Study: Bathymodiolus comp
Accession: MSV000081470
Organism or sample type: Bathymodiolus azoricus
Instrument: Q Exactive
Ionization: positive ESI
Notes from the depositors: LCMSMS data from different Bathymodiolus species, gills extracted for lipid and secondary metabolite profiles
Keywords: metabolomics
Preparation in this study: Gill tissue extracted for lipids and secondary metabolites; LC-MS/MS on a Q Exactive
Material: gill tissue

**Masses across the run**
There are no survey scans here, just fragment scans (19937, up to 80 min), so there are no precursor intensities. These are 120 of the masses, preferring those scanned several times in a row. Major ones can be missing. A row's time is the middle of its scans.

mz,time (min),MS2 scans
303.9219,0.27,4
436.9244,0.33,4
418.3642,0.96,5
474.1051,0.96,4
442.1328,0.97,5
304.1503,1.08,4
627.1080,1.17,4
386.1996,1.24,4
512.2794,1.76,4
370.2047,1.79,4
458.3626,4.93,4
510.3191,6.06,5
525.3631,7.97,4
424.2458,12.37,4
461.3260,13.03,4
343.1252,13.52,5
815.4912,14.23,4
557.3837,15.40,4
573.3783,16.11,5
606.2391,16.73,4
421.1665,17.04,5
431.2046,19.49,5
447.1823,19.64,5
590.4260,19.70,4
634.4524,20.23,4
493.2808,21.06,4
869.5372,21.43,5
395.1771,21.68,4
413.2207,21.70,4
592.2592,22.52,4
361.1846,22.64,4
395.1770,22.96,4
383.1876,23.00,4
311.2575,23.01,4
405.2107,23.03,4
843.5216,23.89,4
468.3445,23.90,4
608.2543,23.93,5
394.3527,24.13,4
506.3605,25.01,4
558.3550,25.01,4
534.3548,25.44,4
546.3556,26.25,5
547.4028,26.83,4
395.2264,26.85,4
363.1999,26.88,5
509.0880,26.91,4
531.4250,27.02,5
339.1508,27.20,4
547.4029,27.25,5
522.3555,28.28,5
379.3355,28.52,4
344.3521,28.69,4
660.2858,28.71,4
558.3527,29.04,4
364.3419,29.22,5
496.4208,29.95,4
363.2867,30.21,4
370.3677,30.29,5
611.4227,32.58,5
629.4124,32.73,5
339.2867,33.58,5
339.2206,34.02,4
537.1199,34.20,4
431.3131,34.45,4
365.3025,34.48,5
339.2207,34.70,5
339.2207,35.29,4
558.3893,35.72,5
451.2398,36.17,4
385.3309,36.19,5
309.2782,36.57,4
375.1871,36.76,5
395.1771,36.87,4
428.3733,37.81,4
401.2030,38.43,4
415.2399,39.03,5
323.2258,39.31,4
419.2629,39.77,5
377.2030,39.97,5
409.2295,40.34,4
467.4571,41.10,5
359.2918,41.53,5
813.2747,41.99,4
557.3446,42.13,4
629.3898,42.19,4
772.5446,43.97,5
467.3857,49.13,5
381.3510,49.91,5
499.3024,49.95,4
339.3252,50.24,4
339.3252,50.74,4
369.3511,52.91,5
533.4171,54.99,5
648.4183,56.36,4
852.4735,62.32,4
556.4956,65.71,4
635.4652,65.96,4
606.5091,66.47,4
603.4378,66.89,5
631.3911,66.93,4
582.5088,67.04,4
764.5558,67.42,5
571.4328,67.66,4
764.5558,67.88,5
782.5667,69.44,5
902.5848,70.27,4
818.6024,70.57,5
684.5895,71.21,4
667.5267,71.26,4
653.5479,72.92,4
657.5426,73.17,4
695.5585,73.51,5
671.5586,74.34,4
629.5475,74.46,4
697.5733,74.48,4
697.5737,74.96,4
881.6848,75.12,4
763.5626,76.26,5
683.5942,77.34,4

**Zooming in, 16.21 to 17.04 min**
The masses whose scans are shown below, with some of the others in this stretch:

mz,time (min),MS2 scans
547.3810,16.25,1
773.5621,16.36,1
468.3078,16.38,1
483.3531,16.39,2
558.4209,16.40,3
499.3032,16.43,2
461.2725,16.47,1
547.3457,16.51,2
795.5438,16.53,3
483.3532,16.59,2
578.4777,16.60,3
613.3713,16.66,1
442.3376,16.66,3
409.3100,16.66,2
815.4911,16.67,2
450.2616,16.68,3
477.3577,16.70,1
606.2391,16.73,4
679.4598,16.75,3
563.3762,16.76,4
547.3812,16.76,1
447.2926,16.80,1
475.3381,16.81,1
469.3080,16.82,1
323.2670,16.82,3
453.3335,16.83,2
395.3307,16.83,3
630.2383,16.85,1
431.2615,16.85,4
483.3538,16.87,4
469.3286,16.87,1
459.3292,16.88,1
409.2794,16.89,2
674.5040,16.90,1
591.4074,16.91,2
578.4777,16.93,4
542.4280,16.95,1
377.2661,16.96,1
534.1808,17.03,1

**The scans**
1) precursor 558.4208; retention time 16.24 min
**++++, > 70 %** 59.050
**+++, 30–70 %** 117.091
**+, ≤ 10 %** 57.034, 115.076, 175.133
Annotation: Assigned product ions: 175.133 C9H19O3+, 117.091 C6H13O2+, 59.050 C3H7O+, 57.034 C3H5O+. [M+NH4]+ of C27H56O10: PPG (9), CC(O)COC(C)COC(C)COC(C)COC(C)COC(C)COC(C)COC(C)COC(C)CO, or an isomer much like it. Likely class: Organooxygen compounds.
Candidates for C27H56O10 [M+NH4]+, with the chance of each:
- PPG (9), CC(O)COC(C)COC(C)COC(C)COC(C)COC(C)COC(C)COC(C)COC(C)CO (49%)
- none of these (51%)

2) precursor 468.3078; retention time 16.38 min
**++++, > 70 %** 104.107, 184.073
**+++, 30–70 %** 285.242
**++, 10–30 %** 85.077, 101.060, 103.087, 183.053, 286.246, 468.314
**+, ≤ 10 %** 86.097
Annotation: Assigned product ions: 285.242 C17H33O3+, 184.073 C5H15NO4P+, 104.107 C5H14NO+, 101.060 C5H9O2+. lysophosphatidylcholine; LPC 14:0; C22H46NO7P; [M+H]+. Branching and the place of the chain on the backbone are not determined.

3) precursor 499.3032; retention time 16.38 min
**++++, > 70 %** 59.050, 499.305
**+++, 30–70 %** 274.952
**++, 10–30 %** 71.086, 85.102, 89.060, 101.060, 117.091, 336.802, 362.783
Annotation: Small ions: 117.091 C6H13O2+, 101.060 C5H9O2+, 89.060 C4H9O2+, 85.102 C6H13+, 71.086 C5H11+. Often a marker: 89.060 (polyethylene glycol unit); isomers are possible.

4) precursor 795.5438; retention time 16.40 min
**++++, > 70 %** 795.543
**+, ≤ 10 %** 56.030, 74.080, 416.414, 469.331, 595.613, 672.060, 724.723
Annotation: Ion formula probably C39H80NaO14+. Another ion of the same compound would help confirm this.

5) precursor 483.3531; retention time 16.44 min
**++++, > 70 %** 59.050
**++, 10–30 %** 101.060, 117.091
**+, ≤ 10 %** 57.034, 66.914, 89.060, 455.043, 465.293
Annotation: Assigned ions: 117.091 C6H13O2+, 59.050 C3H7O+. Tentatively PPG (8), CC(O)COC(C)COC(C)COC(C)COC(C)COC(C)COC(C)COC(C)CO (C24H50O9, [M+H]+). Likely class: Organooxygen compounds.
Candidates for C24H50O9 [M+H]+, with the chance of each:
- PPG (8), CC(O)COC(C)COC(C)COC(C)COC(C)COC(C)COC(C)COC(C)CO (57%)
- none of these (43%)

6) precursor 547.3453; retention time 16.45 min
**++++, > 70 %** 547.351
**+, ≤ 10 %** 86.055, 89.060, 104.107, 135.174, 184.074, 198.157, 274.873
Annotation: Small ions: 104.107 C5H14NO+, 89.060 C4H9O2+. Often a marker: 104.107 (choline), 89.060 (polyethylene glycol unit); isomers are possible.

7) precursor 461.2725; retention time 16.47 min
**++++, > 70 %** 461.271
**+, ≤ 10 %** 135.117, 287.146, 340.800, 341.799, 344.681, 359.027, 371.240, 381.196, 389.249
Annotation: Likely siloxane background ion. A better scan would help confirm this.

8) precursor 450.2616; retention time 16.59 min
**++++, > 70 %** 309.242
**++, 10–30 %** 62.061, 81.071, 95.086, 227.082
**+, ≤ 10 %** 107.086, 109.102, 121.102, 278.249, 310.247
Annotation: Fragments: 309.242 C19H33O3+, 95.086 C7H11+, 81.071 C6H9+, 62.061 C2H8NO+. Lipid: LPE 16:2 (C21H40NO7P, [M+H]+). The chain is known only by its carbons and double bonds.

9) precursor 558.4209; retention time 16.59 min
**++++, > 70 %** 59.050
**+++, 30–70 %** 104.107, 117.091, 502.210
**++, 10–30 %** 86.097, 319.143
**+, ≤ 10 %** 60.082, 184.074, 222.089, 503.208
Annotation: Fragment formulas: 117.091 C6H13O2+, 59.050 C3H7O+. Composition C27H60NO10+; not identified further. Likely class: Organooxygen compounds.

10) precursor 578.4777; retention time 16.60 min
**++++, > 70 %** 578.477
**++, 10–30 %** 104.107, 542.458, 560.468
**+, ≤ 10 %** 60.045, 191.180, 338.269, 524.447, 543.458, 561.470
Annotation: Fragments: 560.468 C35H62NO4+, 542.458 C35H60NO3+, 104.107 C5H14NO+. Likely formula C35H63NO5 ([M+H]+, ion C35H64NO5+).

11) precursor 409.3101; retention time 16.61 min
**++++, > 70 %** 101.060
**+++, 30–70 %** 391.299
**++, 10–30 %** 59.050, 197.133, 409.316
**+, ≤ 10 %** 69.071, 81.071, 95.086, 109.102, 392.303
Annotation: Assigned ions: 391.299 C28H39O+, 197.133 C15H17+, 101.060 C5H9O2+, 95.086 C7H11+, 69.071 C5H9+, 59.050 C3H7O+. Ion formula probably C28H41O2+.

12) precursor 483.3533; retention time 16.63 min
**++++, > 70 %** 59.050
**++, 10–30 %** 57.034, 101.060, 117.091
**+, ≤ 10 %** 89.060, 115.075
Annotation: Peaks explained: 117.091 C6H13O2+, 115.075 C6H11O2+, 59.050 C3H7O+, 57.034 C3H5O+. [M+H]+ of C24H50O9. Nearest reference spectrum PPG (8), CC(O)COC(C)COC(C)COC(C)COC(C)COC(C)COC(C)COC(C)CO; the fit is partial, so an isomer is as likely.

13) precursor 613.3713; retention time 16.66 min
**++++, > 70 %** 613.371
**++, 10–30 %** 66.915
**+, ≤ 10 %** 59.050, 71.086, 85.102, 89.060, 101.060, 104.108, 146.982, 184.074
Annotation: Small ions: 104.108 C5H14NO+, 101.060 C5H9O2+, 89.060 C4H9O2+, 85.102 C6H13+, 71.086 C5H11+. Often a marker: 104.108 (choline), 89.060 (polyethylene glycol unit); isomers are possible.

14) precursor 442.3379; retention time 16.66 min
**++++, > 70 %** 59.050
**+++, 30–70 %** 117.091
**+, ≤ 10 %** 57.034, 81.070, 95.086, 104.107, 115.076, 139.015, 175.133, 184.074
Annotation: Assigned product ions: 175.133 C9H19O3+, 117.091 C6H13O2+, 59.050 C3H7O+, 57.034 C3H5O+. [M+NH4]+ of C21H44O8: PPG (7), CC(O)COC(C)COC(C)COC(C)COC(C)COC(C)COC(C)CO, or an isomer much like it. Likely class: Organooxygen compounds.
Candidates for C21H44O8 [M+NH4]+, with the chance of each:
- PPG (7), CC(O)COC(C)COC(C)COC(C)COC(C)COC(C)COC(C)CO (33%)
- CC(O)COCC(C)OCC(C)OCC(C)OCC(C)OCC(C)OCC(C)O (6%)
- none of these (61%)

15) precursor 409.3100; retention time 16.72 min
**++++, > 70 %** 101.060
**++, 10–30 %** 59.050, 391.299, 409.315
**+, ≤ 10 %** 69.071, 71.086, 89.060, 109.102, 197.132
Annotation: Peaks explained: 109.102 C8H13+, 101.060 C5H9O2+, 69.071 C5H9+, 59.050 C3H7O+. Ion formula probably C28H41O2+.

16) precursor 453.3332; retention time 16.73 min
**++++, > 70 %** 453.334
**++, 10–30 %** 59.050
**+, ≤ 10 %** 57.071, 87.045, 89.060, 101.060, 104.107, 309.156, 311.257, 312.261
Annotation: Small ions: 104.107 C5H14NO+, 101.060 C5H9O2+, 89.060 C4H9O2+, 87.045 C4H7O2+, 57.071 C4H9+. Often a marker: 104.107 (choline), 89.060 (polyethylene glycol unit); isomers are possible.

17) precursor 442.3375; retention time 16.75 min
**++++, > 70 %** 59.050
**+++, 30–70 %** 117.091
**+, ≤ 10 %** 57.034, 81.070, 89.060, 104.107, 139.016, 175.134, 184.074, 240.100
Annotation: Peaks explained: 175.134 C9H19O3+, 117.091 C6H13O2+, 89.060 C4H9O2+, 81.070 C6H9+, 59.050 C3H7O+. [M+NH4]+ of C21H44O8: PPG (7), CC(O)COC(C)COC(C)COC(C)COC(C)COC(C)COC(C)CO, or an isomer much like it. Likely class: Organooxygen compounds.
Candidates for C21H44O8 [M+NH4]+, with the chance of each:
- PPG (7), CC(O)COC(C)COC(C)COC(C)COC(C)COC(C)COC(C)CO (33%)
- CC(O)COCC(C)OCC(C)OCC(C)OCC(C)OCC(C)OCC(C)O (6%)
- none of these (61%)

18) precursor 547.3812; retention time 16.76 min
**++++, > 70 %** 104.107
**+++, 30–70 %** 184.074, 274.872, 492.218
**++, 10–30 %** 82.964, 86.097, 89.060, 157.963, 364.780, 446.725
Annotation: Small ions: 104.107 C5H14NO+, 89.060 C4H9O2+, 86.097 C5H12N+. Often a marker: 104.107 (choline), 89.060 (polyethylene glycol unit); isomers are possible.

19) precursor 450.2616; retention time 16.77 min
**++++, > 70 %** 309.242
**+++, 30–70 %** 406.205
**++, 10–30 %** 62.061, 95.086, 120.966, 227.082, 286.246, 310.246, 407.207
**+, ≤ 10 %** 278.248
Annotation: Assigned ions: 309.242 C19H33O3+, 62.061 C2H8NO+. lysophosphatidylethanolamine; LPE 16:2; C21H40NO7P; [M+H]+. Double-bond position and branching are not determined.

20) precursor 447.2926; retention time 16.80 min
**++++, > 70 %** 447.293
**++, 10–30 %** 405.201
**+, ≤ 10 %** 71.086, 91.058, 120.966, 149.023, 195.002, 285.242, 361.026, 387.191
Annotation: Ion formula probably C21H44NaO8+. Another ion of the same compound would help confirm this.

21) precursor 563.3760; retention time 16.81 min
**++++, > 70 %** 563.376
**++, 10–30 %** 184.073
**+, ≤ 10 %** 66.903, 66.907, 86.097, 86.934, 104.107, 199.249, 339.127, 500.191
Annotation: Small ions: 104.107 C5H14NO+, 86.097 C5H12N+. Often a marker: 104.107 (choline); isomers are possible.

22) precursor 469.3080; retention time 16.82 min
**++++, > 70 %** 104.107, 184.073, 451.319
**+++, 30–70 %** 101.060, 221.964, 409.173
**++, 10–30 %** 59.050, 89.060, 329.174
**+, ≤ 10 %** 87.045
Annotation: Small ions: 104.107 C5H14NO+, 101.060 C5H9O2+, 89.060 C4H9O2+, 87.045 C4H7O2+, 59.050 C3H7O+. Often a marker: 104.107 (choline), 89.060 (polyethylene glycol unit); isomers are possible.

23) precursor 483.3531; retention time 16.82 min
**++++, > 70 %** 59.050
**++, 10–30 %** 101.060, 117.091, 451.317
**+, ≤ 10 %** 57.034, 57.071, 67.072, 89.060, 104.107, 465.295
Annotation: Assigned ions: 117.091 C6H13O2+, 59.050 C3H7O+, 57.034 C3H5O+. C24H50O9, [M+H]+: PPG (8) or an isomer (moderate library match). CC(O)COC(C)COC(C)COC(C)COC(C)COC(C)COC(C)COC(C)CO

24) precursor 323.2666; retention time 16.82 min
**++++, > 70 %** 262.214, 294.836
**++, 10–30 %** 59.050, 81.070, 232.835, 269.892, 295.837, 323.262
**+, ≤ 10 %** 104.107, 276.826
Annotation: Small ions: 104.107 C5H14NO+, 81.070 C6H9+.

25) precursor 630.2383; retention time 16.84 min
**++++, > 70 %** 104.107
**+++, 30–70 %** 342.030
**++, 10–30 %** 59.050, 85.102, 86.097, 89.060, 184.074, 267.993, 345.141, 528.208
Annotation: Small ions: 104.107 C5H14NO+, 89.060 C4H9O2+, 86.097 C5H12N+, 85.102 C6H13+, 59.050 C3H7O+. Often a marker: 104.107 (choline), 89.060 (polyethylene glycol unit); isomers are possible.

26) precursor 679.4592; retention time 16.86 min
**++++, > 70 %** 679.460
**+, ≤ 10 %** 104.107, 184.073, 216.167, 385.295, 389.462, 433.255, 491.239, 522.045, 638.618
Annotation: Ion formula probably C33H68NaO12+. Another ion of the same compound would help confirm this.

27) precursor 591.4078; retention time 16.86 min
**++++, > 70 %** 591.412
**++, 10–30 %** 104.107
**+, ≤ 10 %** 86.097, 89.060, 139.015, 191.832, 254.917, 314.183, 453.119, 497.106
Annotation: Small ions: 104.107 C5H14NO+, 89.060 C4H9O2+, 86.097 C5H12N+. Often a marker: 104.107 (choline), 86.097 (leucine or isoleucine immonium); isomers are possible.

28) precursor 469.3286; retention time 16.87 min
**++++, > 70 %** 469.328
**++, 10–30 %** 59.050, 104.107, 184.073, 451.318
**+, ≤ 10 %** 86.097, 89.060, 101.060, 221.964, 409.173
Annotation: Small ions: 104.107 C5H14NO+, 101.060 C5H9O2+, 89.060 C4H9O2+, 86.097 C5H12N+. Often a marker: 104.107 (choline), 89.060 (polyethylene glycol unit); isomers are possible.

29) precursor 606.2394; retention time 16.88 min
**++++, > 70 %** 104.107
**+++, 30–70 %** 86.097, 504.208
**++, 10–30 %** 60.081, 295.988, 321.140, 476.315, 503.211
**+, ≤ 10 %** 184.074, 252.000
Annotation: Small ions: 104.107 C5H14NO+, 86.097 C5H12N+, 60.081 C3H10N+. Often a marker: 104.107 (choline); isomers are possible.

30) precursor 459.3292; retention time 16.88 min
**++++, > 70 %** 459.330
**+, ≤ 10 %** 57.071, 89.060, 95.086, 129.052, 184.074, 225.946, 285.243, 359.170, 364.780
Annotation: Small ions: 95.086 C7H11+, 89.060 C4H9O2+, 57.071 C4H9+. Often a marker: 89.060 (polyethylene glycol unit); isomers are possible.

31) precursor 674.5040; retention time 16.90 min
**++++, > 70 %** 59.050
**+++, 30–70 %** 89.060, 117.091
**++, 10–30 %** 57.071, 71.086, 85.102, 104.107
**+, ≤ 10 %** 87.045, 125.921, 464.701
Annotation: Ion formula probably C33H72NO12+. Likely class: Organooxygen compounds.

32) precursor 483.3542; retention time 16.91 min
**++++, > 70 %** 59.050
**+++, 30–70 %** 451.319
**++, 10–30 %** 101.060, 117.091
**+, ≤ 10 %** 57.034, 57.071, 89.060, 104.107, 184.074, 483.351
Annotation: Fragment formulas: 117.091 C6H13O2+, 101.060 C5H9O2+, 89.060 C4H9O2+, 59.050 C3H7O+, 57.071 C4H9+, 57.034 C3H5O+. Likely PPG (8), CC(O)COC(C)COC(C)COC(C)COC(C)COC(C)COC(C)COC(C)CO or a close isomer (C24H50O9, [M+H]+). Likely class: Organooxygen compounds.
Candidates for C24H50O9 [M+H]+, with the chance of each:
- PPG (8), CC(O)COC(C)COC(C)COC(C)COC(C)COC(C)COC(C)COC(C)CO (21%)
- CC(O)COC(C)COC(C)COC(C)COCC(C)OCC(C)OCC(C)OCC(C)O (12%)
- none of these (67%)

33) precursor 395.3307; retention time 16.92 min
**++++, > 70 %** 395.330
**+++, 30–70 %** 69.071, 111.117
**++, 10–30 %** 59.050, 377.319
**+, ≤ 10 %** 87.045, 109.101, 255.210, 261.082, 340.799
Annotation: Peaks explained: 111.117 C8H15+, 109.101 C8H13+, 69.071 C5H9+, 59.050 C3H7O+. Ion formula probably C28H43O+.
Candidates for C28H44O2 [M+H-H2O]+, with the chance of each:
- 25-hydroxyvitamin D2, C=C1CCC(O)CC1=CC=C1CCCC2(C)C1CCC2C(C)C=CC(C)C(C)(C)O (18%)
- C=C1CCC(O)CC1=CC=C1CCCC2(C)C(C(C)C=CCC(C)(C)O)CCC12C (8%)
- none of these (74%)

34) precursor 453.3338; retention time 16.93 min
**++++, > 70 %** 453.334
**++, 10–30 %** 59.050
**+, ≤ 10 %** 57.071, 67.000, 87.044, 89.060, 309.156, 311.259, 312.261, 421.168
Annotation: Small ions: 89.060 C4H9O2+, 87.044 C4H7O2+, 57.071 C4H9+. Often a marker: 89.060 (polyethylene glycol unit); isomers are possible.

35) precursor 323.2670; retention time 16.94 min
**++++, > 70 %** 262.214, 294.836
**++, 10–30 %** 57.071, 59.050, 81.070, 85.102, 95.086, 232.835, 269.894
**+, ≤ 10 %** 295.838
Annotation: Small ions: 95.086 C7H11+, 85.102 C6H13+, 81.070 C6H9+, 59.050 C3H7O+.

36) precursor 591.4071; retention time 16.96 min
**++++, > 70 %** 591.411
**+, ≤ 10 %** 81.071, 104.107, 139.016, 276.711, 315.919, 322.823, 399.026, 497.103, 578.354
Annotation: Ion formula probably C29H60NaO10+. Another ion of the same compound would help confirm this.

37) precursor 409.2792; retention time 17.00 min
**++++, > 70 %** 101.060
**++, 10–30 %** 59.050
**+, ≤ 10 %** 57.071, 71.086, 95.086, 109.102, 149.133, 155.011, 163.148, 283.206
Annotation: Assigned product ions: 109.102 C8H13+, 101.060 C5H9O2+, 59.050 C3H7O+, 57.071 C4H9+. Likely formula C20H40O8 ([M+H]+, ion C20H41O8+).
Candidates for C20H40O8 [M+H]+, with the chance of each:
- CC(=O)OCC(C)OCC(C)OCC(C)OCC(C)OCC(C)OCC(C)O (in silico) (5%)
- CC(=O)OC(C)COC(C)COC(C)COC(C)COC(C)COC(C)CO (in silico) (5%)
- none of these (90%)

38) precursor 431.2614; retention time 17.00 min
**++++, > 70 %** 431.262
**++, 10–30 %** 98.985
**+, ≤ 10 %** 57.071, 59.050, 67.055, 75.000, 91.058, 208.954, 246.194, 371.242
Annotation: Ion formula probably C20H40NaO8+. Another ion of the same compound would help confirm this.

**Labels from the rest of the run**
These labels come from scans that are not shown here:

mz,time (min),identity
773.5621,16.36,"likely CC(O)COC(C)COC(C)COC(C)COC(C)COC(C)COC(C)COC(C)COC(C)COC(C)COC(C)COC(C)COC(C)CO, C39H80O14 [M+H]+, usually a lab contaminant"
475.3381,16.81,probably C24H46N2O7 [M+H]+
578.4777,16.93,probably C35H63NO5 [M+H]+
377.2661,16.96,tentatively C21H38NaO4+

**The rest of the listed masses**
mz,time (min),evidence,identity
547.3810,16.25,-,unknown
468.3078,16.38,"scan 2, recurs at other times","LPC 14:0, C22H46NO7P [M+H]+ (perhaps background, or a peak's tail)"
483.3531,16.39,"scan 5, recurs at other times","tentatively PPG (8), C24H50O9 [M+H]+, usually a lab contaminant (perhaps background, or a peak's tail)"
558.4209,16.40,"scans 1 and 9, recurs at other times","PPG (9) or an isomer, C27H56O10 [M+NH4]+, usually a lab contaminant (perhaps background, or a peak's tail)"
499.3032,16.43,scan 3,unknown
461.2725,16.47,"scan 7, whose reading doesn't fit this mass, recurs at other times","unknown (perhaps background, or a peak's tail)"
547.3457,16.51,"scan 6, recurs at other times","unknown (perhaps background, or a peak's tail)"
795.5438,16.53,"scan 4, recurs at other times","tentatively C39H80NaO14+ (perhaps background, or a peak's tail)"
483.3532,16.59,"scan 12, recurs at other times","tentatively PPG (8) or an isomer, C24H50O9 [M+H]+, usually a lab contaminant (perhaps background, or a peak's tail)"
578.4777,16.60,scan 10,probably C35H63NO5 [M+H]+
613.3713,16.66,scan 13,unknown
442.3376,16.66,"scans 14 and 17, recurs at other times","PPG (7) or an isomer, C21H44O8 [M+NH4]+, usually a lab contaminant (perhaps background, or a peak's tail)"
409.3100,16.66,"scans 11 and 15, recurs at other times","tentatively C28H41O2+ (perhaps background, or a peak's tail)"
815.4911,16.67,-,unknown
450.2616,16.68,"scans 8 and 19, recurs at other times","LPE 16:2, C21H40NO7P [M+H]+ (perhaps background, or a peak's tail)"
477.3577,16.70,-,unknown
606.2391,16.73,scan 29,unknown
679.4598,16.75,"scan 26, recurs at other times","tentatively C33H68NaO12+ (perhaps background, or a peak's tail)"
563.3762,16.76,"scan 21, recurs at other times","unknown (perhaps background, or a peak's tail)"
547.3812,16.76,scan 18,unknown
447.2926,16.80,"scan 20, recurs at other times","tentatively C21H44NaO8+ (perhaps background, or a peak's tail)"
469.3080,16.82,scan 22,unknown
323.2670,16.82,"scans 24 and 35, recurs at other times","unknown (perhaps background, or a peak's tail)"
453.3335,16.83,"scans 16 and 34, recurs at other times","unknown (perhaps background, or a peak's tail)"
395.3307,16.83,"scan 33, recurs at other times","tentatively C28H43O+ (perhaps background, or a peak's tail)"
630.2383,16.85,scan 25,unknown
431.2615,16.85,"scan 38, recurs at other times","tentatively C20H40NaO8+ (perhaps background, or a peak's tail)"
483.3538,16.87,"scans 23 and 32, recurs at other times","likely PPG (8) or an isomer, C24H50O9 [M+H]+, usually a lab contaminant (perhaps background, or a peak's tail)"
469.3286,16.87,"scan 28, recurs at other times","unknown (perhaps background, or a peak's tail)"
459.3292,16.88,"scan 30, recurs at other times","unknown (perhaps background, or a peak's tail)"
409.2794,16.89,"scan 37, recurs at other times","probably C20H40O8 [M+H]+ (perhaps background, or a peak's tail)"
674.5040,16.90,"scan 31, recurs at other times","tentatively C33H72NO12+ (perhaps background, or a peak's tail)"
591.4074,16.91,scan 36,tentatively C29H60NaO10+
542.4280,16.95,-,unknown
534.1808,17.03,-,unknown